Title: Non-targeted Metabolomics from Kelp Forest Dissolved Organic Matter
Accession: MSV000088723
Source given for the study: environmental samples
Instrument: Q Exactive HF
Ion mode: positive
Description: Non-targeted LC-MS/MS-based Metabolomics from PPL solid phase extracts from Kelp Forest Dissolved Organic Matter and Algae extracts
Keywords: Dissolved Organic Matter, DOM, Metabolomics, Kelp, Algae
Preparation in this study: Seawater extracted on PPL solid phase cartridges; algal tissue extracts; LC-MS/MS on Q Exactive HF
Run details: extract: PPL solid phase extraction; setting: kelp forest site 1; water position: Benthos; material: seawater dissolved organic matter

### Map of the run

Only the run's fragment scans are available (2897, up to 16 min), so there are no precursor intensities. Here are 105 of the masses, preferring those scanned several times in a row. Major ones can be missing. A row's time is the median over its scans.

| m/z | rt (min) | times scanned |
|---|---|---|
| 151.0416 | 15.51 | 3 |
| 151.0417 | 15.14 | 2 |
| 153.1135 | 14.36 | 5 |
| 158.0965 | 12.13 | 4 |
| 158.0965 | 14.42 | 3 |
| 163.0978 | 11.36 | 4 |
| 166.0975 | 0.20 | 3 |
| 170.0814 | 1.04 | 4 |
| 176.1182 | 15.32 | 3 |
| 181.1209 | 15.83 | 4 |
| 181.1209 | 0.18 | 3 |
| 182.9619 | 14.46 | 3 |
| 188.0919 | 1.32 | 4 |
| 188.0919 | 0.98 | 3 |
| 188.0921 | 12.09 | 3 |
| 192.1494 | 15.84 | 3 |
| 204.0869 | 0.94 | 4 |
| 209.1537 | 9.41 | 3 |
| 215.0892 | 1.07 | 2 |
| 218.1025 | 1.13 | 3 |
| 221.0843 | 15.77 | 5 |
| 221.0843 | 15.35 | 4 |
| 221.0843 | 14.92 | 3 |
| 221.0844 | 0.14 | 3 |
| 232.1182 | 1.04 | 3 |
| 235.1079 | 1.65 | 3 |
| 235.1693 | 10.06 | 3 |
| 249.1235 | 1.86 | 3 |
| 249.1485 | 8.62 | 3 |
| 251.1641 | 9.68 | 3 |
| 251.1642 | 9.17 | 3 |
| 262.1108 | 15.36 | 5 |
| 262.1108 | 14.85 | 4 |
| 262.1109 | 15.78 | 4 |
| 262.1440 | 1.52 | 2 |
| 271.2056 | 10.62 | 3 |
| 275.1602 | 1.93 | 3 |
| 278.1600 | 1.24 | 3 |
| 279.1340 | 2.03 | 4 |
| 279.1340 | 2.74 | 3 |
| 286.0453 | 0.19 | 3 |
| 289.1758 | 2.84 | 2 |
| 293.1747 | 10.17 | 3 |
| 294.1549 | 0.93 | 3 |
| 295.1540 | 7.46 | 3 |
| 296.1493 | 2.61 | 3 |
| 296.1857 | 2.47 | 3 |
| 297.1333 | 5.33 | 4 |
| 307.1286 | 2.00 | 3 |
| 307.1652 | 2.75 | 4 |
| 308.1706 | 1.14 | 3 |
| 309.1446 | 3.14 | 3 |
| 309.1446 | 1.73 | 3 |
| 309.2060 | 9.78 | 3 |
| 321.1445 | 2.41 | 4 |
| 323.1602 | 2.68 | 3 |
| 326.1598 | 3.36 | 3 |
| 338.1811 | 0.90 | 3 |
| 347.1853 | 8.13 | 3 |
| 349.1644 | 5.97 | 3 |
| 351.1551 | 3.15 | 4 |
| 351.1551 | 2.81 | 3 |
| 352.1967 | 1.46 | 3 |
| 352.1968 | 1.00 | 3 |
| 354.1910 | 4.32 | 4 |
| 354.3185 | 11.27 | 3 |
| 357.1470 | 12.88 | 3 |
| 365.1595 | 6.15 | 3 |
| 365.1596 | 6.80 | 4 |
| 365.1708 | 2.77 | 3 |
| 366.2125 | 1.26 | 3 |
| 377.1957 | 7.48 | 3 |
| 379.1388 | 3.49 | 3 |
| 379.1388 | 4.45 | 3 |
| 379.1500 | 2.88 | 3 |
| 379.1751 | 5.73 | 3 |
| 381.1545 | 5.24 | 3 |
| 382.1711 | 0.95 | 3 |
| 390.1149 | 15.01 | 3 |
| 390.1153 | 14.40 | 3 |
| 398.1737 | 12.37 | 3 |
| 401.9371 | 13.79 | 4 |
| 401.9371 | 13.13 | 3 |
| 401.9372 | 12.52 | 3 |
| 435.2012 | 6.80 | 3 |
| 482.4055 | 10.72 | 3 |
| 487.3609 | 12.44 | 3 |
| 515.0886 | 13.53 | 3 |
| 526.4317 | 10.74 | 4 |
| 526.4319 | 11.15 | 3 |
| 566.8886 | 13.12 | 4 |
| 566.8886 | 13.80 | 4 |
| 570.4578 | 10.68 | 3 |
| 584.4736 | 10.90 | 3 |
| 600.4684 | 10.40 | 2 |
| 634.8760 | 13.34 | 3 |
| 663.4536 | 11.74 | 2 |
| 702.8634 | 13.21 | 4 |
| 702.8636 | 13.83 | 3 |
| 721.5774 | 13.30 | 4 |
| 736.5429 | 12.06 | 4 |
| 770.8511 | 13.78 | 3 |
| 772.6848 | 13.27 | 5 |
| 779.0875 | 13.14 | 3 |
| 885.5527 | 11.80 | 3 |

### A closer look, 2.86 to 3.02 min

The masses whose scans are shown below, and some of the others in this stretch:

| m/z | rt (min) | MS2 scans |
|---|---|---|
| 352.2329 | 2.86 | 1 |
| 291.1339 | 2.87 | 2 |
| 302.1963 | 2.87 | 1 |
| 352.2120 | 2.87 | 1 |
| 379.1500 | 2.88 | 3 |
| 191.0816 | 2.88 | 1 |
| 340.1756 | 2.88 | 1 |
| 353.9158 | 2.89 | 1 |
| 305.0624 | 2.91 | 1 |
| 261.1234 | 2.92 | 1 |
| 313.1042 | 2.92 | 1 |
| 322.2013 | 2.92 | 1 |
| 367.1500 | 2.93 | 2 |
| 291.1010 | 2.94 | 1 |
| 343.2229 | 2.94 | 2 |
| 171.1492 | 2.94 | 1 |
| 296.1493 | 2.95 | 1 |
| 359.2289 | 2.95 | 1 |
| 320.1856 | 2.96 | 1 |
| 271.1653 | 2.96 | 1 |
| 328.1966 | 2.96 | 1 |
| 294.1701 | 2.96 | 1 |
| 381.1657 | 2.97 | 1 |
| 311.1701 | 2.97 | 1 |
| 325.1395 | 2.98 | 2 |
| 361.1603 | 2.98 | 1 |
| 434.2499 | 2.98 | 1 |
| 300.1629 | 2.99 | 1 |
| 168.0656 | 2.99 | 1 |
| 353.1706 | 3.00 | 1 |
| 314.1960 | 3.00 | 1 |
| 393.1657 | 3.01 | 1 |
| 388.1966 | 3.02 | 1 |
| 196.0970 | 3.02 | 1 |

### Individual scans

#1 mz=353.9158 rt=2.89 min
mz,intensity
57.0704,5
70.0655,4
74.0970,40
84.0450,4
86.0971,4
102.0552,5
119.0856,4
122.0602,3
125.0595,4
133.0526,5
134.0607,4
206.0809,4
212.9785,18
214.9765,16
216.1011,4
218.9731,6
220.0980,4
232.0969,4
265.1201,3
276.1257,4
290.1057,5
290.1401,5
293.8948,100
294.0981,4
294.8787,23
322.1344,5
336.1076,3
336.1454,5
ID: Mass differences fit C2H4O2 to 293.8948. Fragments with one fitting formula: 74.0970 C4H12N+. No confident formula. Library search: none.

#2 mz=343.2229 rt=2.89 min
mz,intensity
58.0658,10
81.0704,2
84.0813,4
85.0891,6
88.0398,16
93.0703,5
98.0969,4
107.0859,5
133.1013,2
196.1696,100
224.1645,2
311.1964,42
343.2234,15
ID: Composition C17H31N2O5+; not identified further. Another ion of the same compound would help confirm this. Estimated probability 0.97.
Assigned peaks:
58.0658 = C3H8N+
84.0813 = C5H10N+
88.0398 = C3H6NO2+
93.0703 = C7H9+
107.0859 = C8H11+
196.1696 = C12H22NO+
311.1964 = C16H27N2O4+ (loss of CH4O)
343.2234 = precursor

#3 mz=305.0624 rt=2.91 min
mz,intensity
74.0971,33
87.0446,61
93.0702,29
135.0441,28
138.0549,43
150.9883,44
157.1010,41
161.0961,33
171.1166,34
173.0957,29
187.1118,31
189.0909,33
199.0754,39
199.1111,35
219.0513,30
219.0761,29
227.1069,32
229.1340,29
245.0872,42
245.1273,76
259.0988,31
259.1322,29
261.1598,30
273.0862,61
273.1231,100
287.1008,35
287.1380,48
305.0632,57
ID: Fragments with one fitting formula: 93.0702 C7H9+, 87.0446 C4H7O2+. No confident formula. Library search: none.

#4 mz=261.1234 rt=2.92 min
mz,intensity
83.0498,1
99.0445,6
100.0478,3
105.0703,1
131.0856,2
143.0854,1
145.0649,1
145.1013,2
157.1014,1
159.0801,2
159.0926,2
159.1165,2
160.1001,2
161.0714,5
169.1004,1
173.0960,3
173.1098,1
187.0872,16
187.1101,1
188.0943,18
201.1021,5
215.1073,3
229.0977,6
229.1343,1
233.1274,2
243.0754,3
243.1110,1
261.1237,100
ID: Composition C14H17N2O3+; not identified further. Estimated probability 0.98.
Assigned peaks:
83.0498 = C5H7O+
99.0445 = C5H7O2+
105.0703 = C8H9+
131.0856 = C10H11+
143.0854 = C11H11+
145.0649 = C10H9O+
145.1013 = C11H13+
157.1014 = C12H13+
159.0801 = C11H11O+
159.0926 = C10H11N2+
159.1165 = C12H15+
160.1001 = C10H12N2+•
161.0714 = C9H9N2O+
173.0960 = C12H13O+ (loss of C2H4N2O2)
187.0872 = C11H11N2O+ (loss of C3H6O2)
188.0943 = C11H12N2O+•
201.1021 = C12H13N2O+ (loss of C2H4O2)
229.0977 = C13H13N2O2+ (loss of CH4O)
261.1237 = precursor

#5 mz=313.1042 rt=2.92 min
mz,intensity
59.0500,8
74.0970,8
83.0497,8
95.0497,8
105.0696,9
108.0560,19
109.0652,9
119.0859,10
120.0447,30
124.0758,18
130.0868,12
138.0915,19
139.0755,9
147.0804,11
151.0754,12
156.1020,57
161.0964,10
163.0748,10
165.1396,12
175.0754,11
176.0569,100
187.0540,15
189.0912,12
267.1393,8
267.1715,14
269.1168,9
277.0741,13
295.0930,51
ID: Fragments with one fitting formula: 156.1020 C8H14NO2+, 147.0804 C10H11O+, 138.0915 C8H12NO+, 130.0868 C6H12NO2+, 124.0758 C7H10NO+, 119.0859 C9H11+, 109.0652 C7H9O+, 108.0560 C5H6N3+, 105.0696 C8H9+, 95.0497 C6H7O+, 83.0497 C5H7O+, 74.0970 C4H12N+. No confident formula. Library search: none.

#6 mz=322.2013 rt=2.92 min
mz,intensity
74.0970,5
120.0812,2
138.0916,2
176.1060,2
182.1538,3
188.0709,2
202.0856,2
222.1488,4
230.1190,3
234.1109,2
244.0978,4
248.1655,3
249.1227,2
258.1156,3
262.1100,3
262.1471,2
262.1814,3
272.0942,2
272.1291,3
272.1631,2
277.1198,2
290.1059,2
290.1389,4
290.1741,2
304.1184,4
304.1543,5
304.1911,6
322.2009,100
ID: Composition C18H28NO4+; not identified further.

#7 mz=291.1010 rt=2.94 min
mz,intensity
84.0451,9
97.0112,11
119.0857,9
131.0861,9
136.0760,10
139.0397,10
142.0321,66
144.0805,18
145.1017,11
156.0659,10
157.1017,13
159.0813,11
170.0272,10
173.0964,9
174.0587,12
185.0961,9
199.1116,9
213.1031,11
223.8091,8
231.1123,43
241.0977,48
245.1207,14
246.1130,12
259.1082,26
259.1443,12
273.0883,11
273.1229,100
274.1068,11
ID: Composition C11H19N2O5S+; not identified further. This scan alone may not settle the call.

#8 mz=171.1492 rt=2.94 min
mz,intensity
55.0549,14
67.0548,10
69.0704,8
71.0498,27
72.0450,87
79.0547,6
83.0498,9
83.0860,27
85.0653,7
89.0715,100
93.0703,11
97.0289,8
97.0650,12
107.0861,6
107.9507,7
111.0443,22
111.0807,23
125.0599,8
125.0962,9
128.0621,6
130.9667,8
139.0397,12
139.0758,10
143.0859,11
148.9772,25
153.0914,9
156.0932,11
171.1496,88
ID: Likely formula C9H18N2O ([M+H]+, ion C9H19N2O+). Estimated probability 0.98.
Assigned peaks:
55.0549 = C4H7+
67.0548 = C5H7+
69.0704 = C5H9+
71.0498 = C4H7O+
72.0450 = C3H6NO+ (loss of C6H13N)
79.0547 = C6H7+
83.0498 = C5H7O+ (loss of C4H12N2)
83.0860 = C6H11+ (loss of C3H8N2O)
85.0653 = C5H9O+ (loss of C4H10N2)
89.0715 = C3H9N2O+ (loss of C6H10)
93.0703 = C7H9+
97.0650 = C6H9O+ (loss of C3H10N2)
107.0861 = C8H11+
111.0807 = C7H11O+ (loss of C2H8N2)
125.0962 = C8H13O+ (loss of CH6N2)
171.1496 = precursor

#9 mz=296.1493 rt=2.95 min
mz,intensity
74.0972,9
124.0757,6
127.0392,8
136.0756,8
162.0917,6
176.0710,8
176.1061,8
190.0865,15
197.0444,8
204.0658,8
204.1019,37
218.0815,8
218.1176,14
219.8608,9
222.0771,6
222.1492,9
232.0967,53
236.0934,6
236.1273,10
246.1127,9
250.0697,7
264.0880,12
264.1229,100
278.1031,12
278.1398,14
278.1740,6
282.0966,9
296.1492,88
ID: Likely formula C15H21NO5 ([M+H]+, ion C15H22NO5+). Estimated probability 0.87.
Assigned peaks:
74.0972 = C4H12N+
124.0757 = C7H10NO+
127.0392 = C6H7O3+
136.0756 = C8H10NO+
162.0917 = C10H12NO+
176.0710 = C10H10NO2+
190.0865 = C11H12NO2+
197.0444 = C9H9O5+ (loss of C6H13N)
204.1019 = C12H14NO2+ (loss of C3H8O3)
218.0815 = C12H12NO3+
218.1176 = C13H16NO2+ (loss of C2H6O3)
222.0771 = C11H12NO4+ (loss of C4H10O)
222.1492 = C13H20NO2+ (loss of C2H2O3)
232.0967 = C13H14NO3+
246.1127 = C14H16NO3+
264.1229 = C14H18NO4+ (loss of CH4O)
278.1398 = C15H20NO4+ (loss of H2O)
296.1492 = precursor

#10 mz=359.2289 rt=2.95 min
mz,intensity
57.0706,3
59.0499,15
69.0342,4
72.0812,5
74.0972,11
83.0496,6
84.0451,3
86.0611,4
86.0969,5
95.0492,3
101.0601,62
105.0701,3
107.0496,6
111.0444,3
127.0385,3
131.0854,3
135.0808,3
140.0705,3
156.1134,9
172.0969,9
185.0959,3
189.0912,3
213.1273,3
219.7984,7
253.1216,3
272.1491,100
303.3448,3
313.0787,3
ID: Best ion formula, uncertain: C16H31N4O5+. This spectrum alone may not be enough to confirm it. Estimated probability 0.63.
Assigned peaks:
59.0499 = C3H7O+
69.0342 = C4H5O+
72.0812 = C4H10N+
74.0972 = C4H12N+
83.0496 = C5H7O+
86.0611 = C4H8NO+
86.0969 = C5H12N+
101.0601 = C5H9O2+
107.0496 = C7H7O+
156.1134 = C7H14N3O+
172.0969 = C8H14NO3+
272.1491 = C13H22NO5+ (loss of C3H9N3)

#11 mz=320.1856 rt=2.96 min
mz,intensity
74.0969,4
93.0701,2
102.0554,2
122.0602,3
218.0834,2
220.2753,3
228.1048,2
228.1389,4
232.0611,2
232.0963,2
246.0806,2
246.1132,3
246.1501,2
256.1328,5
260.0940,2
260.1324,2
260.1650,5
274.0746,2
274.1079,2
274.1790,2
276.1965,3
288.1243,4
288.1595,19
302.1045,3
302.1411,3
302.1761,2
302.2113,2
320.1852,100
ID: Composition C18H26NO4+; not identified further. Estimated probability 0.99.
Assigned peaks:
74.0969 = C4H12N+
93.0701 = C7H9+
102.0554 = C4H8NO2+
122.0602 = C7H8NO+
228.1389 = C15H18NO+ (loss of C3H8O3)
232.0963 = C13H14NO3+ (loss of C5H12O)
246.1132 = C14H16NO3+ (loss of C4H10O)
246.1501 = C15H20NO2+ (loss of C3H6O2)
256.1328 = C16H18NO2+
260.1650 = C16H22NO2+ (loss of C2H4O2)
276.1965 = C17H26NO2+ (loss of CO2)
288.1595 = C17H22NO3+ (loss of CH4O)
302.1761 = C18H24NO3+ (loss of H2O)
320.1852 = precursor

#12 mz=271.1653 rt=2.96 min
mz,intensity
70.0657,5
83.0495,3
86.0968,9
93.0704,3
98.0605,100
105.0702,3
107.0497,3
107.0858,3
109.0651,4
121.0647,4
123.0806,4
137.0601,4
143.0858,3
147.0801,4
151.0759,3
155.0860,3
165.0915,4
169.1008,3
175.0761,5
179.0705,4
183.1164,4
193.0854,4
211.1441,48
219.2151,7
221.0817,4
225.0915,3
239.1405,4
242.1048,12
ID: Best ion formula, uncertain: C13H23N2O4+. Estimated probability 0.82. Class: Carboxylic acids and derivatives.
Assigned peaks:
70.0657 = C4H8N+
86.0968 = C5H12N+
98.0605 = C5H8NO+
109.0651 = C7H9O+
165.0915 = C10H13O2+
175.0761 = C11H11O2+
193.0854 = C11H13O3+
211.1441 = C11H19N2O2+ (loss of C2H4O2)

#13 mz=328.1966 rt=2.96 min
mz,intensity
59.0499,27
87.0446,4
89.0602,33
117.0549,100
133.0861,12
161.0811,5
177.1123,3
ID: Likely formula C13H26O8 ([M+NH4]+, ion C13H30NO8+). Estimated probability 0.99. Class: Carboxylic acids and derivatives.
Candidates for C13H26O8 [M+NH4]+, with the chance of each:
0.23 COC(=O)COCCOCCOCCOCCOCCO
0.77 none of these
Assigned peaks:
59.0499 = C3H7O+
89.0602 = C4H9O2+
117.0549 = C5H9O3+
133.0861 = C6H13O3+
161.0811 = C7H13O4+

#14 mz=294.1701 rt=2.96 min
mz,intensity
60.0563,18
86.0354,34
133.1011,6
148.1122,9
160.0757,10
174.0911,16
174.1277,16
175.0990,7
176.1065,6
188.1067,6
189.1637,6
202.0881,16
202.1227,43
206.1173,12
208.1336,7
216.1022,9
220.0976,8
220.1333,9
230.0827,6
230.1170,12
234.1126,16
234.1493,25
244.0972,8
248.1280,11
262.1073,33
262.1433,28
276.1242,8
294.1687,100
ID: Mass differences fit CH4O to 262.1433, C2H6O to 248.1280, C2H4O2 to 234.1493, C6H10O4 to 148.1122. Fragments with one fitting formula: 174.1277 C12H16N+, 160.0757 C10H10NO+, 148.1122 C10H14N+, 133.1011 C10H13+. No confident formula. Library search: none.

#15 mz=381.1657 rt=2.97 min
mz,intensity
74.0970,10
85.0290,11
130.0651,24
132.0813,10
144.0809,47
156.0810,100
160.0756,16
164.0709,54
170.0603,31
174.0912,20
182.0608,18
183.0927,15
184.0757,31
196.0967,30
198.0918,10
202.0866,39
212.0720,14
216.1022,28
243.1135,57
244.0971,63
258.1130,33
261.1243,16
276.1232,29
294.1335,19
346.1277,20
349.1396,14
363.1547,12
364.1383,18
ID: Ion C18H25N2O7+; neutral C18H24N2O7, RDBE 8; structure open.
Assigned peaks:
74.0970 = C4H12N+
85.0290 = C4H5O2+
130.0651 = C9H8N+
132.0813 = C9H10N+
144.0809 = C10H10N+
156.0810 = C11H10N+
160.0756 = C10H10NO+
164.0709 = C9H10NO2+
170.0603 = C11H8NO+
174.0912 = C11H12NO+
182.0608 = C12H8NO+
183.0927 = C12H11N2+
184.0757 = C12H10NO+
196.0967 = C10H14NO3+
198.0918 = C13H12NO+
202.0866 = C12H12NO2+
216.1022 = C13H14NO2+
243.1135 = C14H15N2O2+
244.0971 = C14H14NO3+
258.1130 = C15H16NO3+
261.1243 = C14H17N2O3+
276.1232 = C15H18NO4+
294.1335 = C15H20NO5+ (loss of C3H5NO2)
349.1396 = C17H21N2O6+ (loss of CH4O)

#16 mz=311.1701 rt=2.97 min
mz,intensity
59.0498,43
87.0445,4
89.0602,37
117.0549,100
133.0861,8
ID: Appears at about the same time as scan 13, and the two masses fit one molecule, C13H26O8, as [M+NH4]+ there and [M+H]+ here. Tentatively COC(=O)COCCOCCOCCOCCOCCO (C13H26O8, [M+H]+). Estimated probability 0.63. Class: Carboxylic acids and derivatives.
Candidates for C13H26O8 [M+H]+, with the chance of each:
0.63 COC(=O)COCCOCCOCCOCCOCCO
0.37 none of these
Assigned peaks:
59.0498 = C3H7O+
87.0445 = C4H7O2+
89.0602 = C4H9O2+
117.0549 = C5H9O3+
133.0861 = C6H13O3+

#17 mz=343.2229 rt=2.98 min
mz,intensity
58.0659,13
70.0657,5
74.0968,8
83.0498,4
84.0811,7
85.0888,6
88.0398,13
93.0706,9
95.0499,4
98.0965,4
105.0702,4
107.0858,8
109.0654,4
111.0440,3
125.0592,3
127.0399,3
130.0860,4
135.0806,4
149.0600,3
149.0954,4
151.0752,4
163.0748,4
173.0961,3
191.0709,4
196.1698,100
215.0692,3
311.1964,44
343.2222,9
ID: Mass differences fit CH4O to 311.1964. Tentative formulas, best first: C17H31N2O5+ 0.57. The first would be C17H30N2O5 as [M+H]+. Under C17H31N2O5+: peaks explained: 311.1964 C16H27N2O4+, 196.1698 C12H22NO+, 149.0954 C10H13O+, 135.0806 C9H11O+, 130.0860 C6H12NO2+, 109.0654 C7H9O+, 107.0858 C8H11+, 105.0702 C8H9+, 98.0965 C6H12N+, 93.0706 C7H9+, 88.0398 C3H6NO2+, 84.0811 C5H10N+, 74.0968 C4H12N+, 70.0657 C4H8N+, 58.0659 C3H8N+. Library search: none.

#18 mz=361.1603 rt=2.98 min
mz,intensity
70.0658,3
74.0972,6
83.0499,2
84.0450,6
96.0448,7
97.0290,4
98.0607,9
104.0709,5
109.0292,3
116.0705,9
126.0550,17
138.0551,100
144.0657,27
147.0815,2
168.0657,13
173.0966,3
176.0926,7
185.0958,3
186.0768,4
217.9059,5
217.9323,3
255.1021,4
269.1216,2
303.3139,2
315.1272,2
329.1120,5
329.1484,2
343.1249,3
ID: Best ion formula, uncertain: C15H25N2O8+. Estimated probability 0.62.
Candidates, with the chance of each:
0.09 COC(=O)C(C)NC(=O)C(C)OC1C(O)C2COC(O2)C1NC(C)=O as [M+H]+ (in silico)
0.04 COC(=O)C(C)NC(=O)C(C)OC1C(O)C(CO)OC(O)C1NC(C)=O as [M+H-H2O]+ (in silico)
0.87 none of these
Assigned peaks:
74.0972 = C4H12N+
84.0450 = C4H6NO+
96.0448 = C5H6NO+
98.0607 = C5H8NO+
104.0709 = C4H10NO2+
116.0705 = C5H10NO2+
126.0550 = C6H8NO2+
138.0551 = C7H8NO2+
144.0657 = C6H10NO3+
168.0657 = C8H10NO3+
176.0926 = C7H14NO4+

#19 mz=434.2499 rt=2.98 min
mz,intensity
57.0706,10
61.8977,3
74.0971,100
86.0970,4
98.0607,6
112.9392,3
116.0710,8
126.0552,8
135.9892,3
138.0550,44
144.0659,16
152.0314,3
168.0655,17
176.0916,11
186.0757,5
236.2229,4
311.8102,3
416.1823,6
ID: Fragments with one fitting formula: 168.0655 C8H10NO3+, 144.0659 C6H10NO3+, 138.0550 C7H8NO2+, 126.0552 C6H8NO2+, 116.0710 C5H10NO2+. No confident formula. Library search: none.

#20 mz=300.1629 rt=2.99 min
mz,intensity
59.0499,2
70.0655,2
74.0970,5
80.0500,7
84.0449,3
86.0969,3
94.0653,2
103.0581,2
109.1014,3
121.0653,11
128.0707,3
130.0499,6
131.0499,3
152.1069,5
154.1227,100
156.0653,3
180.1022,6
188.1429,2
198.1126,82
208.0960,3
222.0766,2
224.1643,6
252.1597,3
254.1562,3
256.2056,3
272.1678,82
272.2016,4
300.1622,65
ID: Formula C15H25NO3S ([M+H]+), rings plus double bonds: 4. No structure assigned.
Assigned peaks:
74.0970 = C4H12N+
80.0500 = C5H6N+
121.0653 = C8H9O+
130.0499 = C5H8NO3+
152.1069 = C9H14NO+
154.1227 = C9H16NO+
180.1022 = C10H14NO2+
198.1126 = C10H16NO3+
224.1643 = C13H22NO2+ (loss of C2H4OS)
272.1678 = C14H26NO2S+ (loss of CO)
300.1622 = precursor

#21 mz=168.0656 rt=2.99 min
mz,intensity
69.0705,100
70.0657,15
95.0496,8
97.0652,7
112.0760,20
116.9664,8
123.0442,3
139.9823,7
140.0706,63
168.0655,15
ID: Composition C8H10NO3+; not identified further. Estimated probability 0.99.
Assigned peaks:
69.0705 = C5H9+ (loss of C3HNO3)
70.0657 = C4H8N+ (loss of C4H2O3)
95.0496 = C6H7O+ (loss of C2H3NO2)
97.0652 = C6H9O+ (loss of C2HNO2)
112.0760 = C6H10NO+ (loss of C2O2)
140.0706 = C7H10NO2+ (loss of CO)
168.0655 = precursor

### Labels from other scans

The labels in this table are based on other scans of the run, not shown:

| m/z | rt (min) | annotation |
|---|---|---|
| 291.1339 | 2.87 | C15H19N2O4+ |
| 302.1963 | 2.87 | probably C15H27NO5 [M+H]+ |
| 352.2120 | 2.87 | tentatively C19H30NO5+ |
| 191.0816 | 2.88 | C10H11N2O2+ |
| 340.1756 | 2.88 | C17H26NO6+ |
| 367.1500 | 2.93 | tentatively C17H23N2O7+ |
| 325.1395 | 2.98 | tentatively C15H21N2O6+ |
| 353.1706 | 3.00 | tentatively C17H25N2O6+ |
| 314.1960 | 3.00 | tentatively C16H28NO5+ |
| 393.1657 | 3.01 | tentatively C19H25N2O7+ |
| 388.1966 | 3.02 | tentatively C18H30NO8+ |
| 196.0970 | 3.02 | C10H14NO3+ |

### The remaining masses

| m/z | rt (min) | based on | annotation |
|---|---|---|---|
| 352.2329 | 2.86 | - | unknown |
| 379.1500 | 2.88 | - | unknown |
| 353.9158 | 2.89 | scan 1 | unknown |
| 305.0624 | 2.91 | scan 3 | unknown |
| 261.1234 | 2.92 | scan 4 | C14H17N2O3+ |
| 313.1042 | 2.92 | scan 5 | unknown |
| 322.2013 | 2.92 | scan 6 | probably C18H28NO4+ |
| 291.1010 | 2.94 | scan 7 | probably C11H19N2O5S+ |
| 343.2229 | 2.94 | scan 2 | probably C17H31N2O5+ |
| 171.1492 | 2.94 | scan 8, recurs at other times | probably C9H18N2O [M+H]+ (perhaps background, or a peak's tail) |
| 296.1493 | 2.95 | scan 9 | probably C15H21NO5 [M+H]+ |
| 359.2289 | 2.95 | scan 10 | tentatively C16H31N4O5+ |
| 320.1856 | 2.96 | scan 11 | C18H26NO4+ |
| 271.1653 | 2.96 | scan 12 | tentatively C13H23N2O4+ |
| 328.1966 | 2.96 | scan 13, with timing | probably [M+NH4]+ of the molecule that gives 311.1701 (tentatively COC(=O)COCCOCCOCCOCCOCCO), usually a lab contaminant |
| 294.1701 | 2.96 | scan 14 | unknown |
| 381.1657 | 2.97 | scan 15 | C18H25N2O7+ |
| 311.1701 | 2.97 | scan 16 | tentatively COC(=O)COCCOCCOCCOCCOCCO, C13H26O8 [M+H]+, usually a lab contaminant |
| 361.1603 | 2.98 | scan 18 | tentatively C15H25N2O8+ |
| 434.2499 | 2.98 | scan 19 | unknown |
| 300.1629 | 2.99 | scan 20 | probably C15H25NO3S [M+H]+ |
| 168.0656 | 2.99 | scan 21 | C8H10NO3+ |

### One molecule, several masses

- At 2.97 min, 2 masses probably come from one molecule, tentatively COC(=O)COCCOCCOCCOCCOCCO (C13H26O8), usually a lab contaminant: 311.1701 [M+H]+ and 328.1966 [M+NH4]+.